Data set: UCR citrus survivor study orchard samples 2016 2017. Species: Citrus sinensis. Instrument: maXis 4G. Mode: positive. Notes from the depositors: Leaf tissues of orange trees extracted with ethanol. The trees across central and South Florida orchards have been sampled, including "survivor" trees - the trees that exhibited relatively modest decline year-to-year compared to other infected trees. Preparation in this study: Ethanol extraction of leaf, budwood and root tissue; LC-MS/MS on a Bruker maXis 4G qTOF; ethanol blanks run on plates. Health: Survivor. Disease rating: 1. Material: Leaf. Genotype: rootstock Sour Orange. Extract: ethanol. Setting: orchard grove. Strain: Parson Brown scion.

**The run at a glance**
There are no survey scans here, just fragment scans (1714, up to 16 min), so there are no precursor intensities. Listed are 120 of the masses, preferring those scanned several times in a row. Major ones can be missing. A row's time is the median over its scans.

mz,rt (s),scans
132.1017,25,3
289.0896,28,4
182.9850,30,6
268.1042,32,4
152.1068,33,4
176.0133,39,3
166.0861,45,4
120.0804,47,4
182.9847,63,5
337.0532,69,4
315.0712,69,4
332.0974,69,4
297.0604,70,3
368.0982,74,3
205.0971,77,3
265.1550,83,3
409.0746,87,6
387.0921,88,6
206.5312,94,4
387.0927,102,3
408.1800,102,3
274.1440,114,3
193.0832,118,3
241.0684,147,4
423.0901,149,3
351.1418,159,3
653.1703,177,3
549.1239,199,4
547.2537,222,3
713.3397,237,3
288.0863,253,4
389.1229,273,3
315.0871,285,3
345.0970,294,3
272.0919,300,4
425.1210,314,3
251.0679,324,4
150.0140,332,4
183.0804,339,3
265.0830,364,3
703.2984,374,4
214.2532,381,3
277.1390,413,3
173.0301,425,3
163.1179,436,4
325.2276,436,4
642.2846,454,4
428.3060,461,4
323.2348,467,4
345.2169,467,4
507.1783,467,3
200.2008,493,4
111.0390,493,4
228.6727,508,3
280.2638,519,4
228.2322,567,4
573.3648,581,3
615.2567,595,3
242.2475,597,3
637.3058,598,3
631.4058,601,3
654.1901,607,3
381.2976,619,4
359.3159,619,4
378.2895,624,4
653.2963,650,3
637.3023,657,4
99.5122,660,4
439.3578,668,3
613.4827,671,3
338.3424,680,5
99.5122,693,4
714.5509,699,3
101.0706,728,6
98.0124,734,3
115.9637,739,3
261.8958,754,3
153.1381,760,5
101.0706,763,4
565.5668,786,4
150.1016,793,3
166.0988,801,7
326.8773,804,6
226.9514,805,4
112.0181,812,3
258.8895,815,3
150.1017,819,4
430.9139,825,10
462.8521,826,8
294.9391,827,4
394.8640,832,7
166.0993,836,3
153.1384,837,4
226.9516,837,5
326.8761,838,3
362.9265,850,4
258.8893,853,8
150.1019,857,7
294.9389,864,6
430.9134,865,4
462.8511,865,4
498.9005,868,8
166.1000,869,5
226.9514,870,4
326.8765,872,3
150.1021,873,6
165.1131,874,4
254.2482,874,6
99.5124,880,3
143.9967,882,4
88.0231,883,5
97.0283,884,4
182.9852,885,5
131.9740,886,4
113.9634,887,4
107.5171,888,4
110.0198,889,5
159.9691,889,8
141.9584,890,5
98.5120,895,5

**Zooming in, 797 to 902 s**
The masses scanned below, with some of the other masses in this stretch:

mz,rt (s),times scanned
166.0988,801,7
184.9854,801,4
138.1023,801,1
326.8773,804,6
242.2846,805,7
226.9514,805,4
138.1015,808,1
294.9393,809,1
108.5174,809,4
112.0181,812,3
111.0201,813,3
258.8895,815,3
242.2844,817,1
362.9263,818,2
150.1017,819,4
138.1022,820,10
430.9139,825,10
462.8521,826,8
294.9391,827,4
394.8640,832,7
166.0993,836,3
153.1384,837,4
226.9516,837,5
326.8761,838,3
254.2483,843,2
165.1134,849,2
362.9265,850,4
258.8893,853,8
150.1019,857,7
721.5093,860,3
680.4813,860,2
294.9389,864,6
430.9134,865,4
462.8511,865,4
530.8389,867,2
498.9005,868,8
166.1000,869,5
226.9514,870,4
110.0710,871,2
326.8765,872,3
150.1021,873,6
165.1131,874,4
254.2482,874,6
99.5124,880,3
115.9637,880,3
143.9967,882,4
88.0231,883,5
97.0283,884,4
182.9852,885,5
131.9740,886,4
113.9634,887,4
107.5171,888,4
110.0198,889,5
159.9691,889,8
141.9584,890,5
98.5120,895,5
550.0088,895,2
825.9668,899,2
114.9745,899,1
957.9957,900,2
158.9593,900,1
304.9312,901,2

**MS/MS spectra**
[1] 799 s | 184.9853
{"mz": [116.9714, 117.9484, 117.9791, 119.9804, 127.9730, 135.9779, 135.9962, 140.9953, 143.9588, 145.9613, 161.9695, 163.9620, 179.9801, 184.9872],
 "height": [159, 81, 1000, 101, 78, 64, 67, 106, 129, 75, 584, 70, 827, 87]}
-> Reads as inorganic or metal-containing ion. Confidence 0.80.

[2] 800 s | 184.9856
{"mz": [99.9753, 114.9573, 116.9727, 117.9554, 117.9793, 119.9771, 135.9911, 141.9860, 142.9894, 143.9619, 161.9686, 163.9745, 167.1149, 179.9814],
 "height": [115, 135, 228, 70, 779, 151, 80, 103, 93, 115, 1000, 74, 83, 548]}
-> Reads as inorganic or metal-containing ion. Confidence 0.80.

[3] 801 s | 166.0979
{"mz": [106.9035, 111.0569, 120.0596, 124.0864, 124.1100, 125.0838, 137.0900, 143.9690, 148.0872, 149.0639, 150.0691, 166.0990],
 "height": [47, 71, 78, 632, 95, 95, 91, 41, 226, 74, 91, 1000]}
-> Neutral losses: H2O to 148.0872, C2H2O to 124.0864. Candidate ion formulas, none certain: C8H12N3O+, score 0.64. If right, neutral C8H11N3O, [M+H]+. Assuming C8H12N3O+: peaks explained: 148.0872 C8H10N3+, 124.0864 C6H10N3+.

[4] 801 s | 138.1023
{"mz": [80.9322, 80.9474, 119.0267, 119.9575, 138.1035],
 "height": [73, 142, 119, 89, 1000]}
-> Likely formula C7H11N3 ([M+H]+, ion C7H12N3+).

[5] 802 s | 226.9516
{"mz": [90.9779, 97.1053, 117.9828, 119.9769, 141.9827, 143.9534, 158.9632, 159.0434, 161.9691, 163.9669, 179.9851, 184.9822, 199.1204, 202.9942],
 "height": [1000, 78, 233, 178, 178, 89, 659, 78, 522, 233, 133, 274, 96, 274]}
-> Reads as salt cluster ion. Confidence 0.80.

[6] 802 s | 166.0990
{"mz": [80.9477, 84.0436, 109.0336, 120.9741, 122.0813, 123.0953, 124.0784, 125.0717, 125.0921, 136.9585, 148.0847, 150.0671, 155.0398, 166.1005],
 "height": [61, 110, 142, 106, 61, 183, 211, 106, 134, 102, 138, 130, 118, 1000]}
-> By mass alone: 125.0717 C6H9N2O+.

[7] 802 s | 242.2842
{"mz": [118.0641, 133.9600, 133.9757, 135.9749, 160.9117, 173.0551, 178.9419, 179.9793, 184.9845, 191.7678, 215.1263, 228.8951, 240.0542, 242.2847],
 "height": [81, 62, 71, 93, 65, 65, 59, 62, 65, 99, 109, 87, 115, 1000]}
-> Best ion formula, uncertain: C16H36N+.

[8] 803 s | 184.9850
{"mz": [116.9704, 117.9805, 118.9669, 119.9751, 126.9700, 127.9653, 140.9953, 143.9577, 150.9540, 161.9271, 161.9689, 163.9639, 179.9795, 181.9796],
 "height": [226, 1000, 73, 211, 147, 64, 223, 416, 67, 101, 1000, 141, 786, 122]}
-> Reads as inorganic or metal-containing ion. Confidence 0.80.

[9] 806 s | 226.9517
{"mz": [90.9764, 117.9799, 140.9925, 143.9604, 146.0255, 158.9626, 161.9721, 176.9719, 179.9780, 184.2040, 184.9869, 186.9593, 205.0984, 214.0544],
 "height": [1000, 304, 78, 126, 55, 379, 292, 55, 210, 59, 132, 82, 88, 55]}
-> Reads as salt cluster ion. A better scan would help confirm this. Confidence 0.78.

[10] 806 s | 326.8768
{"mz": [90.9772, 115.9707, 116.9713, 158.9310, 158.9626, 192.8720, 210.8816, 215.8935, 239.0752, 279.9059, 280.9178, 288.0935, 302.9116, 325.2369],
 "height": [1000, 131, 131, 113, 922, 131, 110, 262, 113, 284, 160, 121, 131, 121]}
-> Reads as inorganic or metal-containing ion. A better scan would help confirm this. Confidence 0.60.

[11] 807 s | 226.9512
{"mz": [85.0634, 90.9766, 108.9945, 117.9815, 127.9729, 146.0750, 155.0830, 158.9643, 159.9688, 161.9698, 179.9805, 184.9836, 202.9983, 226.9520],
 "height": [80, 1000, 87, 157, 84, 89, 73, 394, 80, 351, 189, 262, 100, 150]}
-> Reads as salt cluster ion. Confidence 0.80.

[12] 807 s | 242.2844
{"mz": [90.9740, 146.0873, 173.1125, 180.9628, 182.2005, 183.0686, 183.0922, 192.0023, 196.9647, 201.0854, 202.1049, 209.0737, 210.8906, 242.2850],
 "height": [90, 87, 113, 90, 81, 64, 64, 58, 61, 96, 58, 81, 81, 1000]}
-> Best ion formula, uncertain: C16H36N+.

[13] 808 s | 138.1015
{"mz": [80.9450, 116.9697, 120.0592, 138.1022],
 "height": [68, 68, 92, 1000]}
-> Best ion formula, uncertain: C7H12N3+. A better scan would help confirm this.

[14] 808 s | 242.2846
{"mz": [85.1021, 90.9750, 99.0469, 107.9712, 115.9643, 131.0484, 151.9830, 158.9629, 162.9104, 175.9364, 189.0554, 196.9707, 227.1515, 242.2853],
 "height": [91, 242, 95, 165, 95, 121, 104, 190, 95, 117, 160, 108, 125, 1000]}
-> Best ion formula, uncertain: C16H36N+.

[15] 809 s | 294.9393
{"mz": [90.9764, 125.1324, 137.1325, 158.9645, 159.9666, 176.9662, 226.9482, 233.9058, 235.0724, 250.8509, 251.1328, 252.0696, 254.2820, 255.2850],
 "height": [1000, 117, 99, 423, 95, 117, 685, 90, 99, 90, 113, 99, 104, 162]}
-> Reads as salt cluster ion. Confidence 0.80.

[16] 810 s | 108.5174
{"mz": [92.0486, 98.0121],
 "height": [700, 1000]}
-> Reads as inorganic or metal-containing ion. A better scan would help confirm this. Confidence 0.78.

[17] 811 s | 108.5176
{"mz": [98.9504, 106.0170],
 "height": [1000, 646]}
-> Reads as inorganic or metal-containing ion. A better scan would help confirm this. Confidence 0.78.

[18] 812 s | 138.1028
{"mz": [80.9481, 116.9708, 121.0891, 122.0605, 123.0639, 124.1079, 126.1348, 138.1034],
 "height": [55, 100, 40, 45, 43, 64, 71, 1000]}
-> Best ion formula, uncertain: C7H12N3+.

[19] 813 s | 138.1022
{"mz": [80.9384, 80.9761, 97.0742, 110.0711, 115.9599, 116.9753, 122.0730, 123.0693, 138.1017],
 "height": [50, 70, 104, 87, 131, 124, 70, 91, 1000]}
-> Best ion formula, uncertain: C7H12N3+.

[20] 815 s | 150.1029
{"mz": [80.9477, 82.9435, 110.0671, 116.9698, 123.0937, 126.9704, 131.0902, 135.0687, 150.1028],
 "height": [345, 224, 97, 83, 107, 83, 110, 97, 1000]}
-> Best ion formula, uncertain: C8H12N3+. A better scan would help confirm this.

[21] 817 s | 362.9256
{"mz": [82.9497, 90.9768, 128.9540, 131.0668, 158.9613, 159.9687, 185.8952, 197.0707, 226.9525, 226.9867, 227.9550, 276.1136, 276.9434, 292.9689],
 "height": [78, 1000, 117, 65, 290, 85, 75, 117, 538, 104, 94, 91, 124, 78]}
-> Reads as salt cluster ion. Confidence 0.80.

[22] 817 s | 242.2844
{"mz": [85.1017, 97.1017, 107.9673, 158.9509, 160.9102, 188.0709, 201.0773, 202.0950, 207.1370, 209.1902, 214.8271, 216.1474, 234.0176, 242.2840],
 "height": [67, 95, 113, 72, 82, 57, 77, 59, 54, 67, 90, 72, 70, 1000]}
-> Best ion formula, uncertain: C16H36N+.

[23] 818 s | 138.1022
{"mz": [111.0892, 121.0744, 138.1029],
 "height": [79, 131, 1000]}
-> Likely formula C7H11N3 ([M+H]+, ion C7H12N3+). A better scan would help confirm this. Confidence 0.83.
Structure candidates for C7H11N3 [M+H]+, most likely first: 5-imino-4-propan-2-ylpyrrol-2-amine, CC(C)C1=CC(N)=NC1=N: 11%; (4,6-dimethyl-4H-pyrimidin-5-ylidene)methanamine, CC1=NC=NC(C)C1=CN: 3%; something else: 86%
Peak assignments: 138.1029 = precursor; 121.0744 = C7H9N2+ (NH3 lost)

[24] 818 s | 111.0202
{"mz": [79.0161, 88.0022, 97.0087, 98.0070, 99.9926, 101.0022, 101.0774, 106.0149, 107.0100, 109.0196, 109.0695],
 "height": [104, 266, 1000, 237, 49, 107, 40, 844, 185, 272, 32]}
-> Best ion formula, uncertain: C2H8O3P+. A better scan would help confirm this. Much of the strong signal is not assigned to this ion.

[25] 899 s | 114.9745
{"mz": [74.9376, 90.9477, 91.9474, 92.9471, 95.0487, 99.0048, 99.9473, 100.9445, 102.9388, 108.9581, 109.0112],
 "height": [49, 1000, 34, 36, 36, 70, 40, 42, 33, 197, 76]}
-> Reads as inorganic or metal-containing ion. Confidence 0.80.

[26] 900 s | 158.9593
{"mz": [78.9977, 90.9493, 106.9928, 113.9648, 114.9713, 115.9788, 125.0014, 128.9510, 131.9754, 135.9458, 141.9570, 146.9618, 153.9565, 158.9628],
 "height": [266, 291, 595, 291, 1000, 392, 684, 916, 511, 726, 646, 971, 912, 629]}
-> Reads as inorganic or metal-containing ion. Confidence 0.80.

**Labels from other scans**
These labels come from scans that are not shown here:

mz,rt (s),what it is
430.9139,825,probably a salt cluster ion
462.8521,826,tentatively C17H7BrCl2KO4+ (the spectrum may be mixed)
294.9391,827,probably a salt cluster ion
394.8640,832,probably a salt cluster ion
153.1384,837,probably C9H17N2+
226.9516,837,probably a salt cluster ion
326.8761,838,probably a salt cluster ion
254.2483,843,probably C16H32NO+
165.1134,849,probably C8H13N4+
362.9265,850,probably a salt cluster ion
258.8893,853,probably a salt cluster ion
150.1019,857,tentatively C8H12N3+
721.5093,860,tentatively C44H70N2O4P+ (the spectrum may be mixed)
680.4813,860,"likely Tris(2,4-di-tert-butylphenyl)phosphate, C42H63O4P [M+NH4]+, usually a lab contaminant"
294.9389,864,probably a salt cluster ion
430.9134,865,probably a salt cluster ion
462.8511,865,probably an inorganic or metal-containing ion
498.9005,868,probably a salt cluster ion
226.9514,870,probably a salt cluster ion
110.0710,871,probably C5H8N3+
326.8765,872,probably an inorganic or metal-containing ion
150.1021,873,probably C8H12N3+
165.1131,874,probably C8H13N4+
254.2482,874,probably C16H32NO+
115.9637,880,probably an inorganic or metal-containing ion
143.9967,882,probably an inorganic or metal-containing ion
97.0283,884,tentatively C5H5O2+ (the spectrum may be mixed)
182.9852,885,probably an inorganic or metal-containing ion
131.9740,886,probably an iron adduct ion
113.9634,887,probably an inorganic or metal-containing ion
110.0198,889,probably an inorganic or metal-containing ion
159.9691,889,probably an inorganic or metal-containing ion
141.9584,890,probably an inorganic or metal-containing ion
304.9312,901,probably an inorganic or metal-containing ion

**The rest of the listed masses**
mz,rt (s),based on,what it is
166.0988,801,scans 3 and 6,not assigned
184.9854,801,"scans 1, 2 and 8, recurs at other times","probably an inorganic or metal-containing ion (perhaps background, or a peak's tail)"
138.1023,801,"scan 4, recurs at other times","probably C7H11N3 [M+H]+ (perhaps background, or a peak's tail)"
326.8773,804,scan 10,probably an inorganic or metal-containing ion
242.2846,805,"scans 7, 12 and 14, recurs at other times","tentatively C16H36N+ (perhaps background, or a peak's tail)"
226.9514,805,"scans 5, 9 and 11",probably a salt cluster ion
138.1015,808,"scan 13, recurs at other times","tentatively C7H12N3+ (perhaps background, or a peak's tail)"
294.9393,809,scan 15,probably a salt cluster ion
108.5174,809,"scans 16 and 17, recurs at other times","probably an inorganic or metal-containing ion (perhaps background, or a peak's tail)"
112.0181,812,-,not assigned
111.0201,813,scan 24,tentatively C2H8O3P+ (the spectrum may be mixed)
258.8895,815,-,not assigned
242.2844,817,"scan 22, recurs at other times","tentatively C16H36N+ (perhaps background, or a peak's tail)"
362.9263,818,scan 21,probably a salt cluster ion
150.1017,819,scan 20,tentatively C8H12N3+
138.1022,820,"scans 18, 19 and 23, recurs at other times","probably C7H11N3 [M+H]+ (perhaps background, or a peak's tail)"
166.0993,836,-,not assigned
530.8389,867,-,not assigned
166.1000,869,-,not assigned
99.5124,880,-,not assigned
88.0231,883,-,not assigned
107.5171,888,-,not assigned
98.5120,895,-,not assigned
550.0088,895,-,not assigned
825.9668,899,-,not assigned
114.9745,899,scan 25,probably an inorganic or metal-containing ion
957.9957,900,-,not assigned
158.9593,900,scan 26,probably an inorganic or metal-containing ion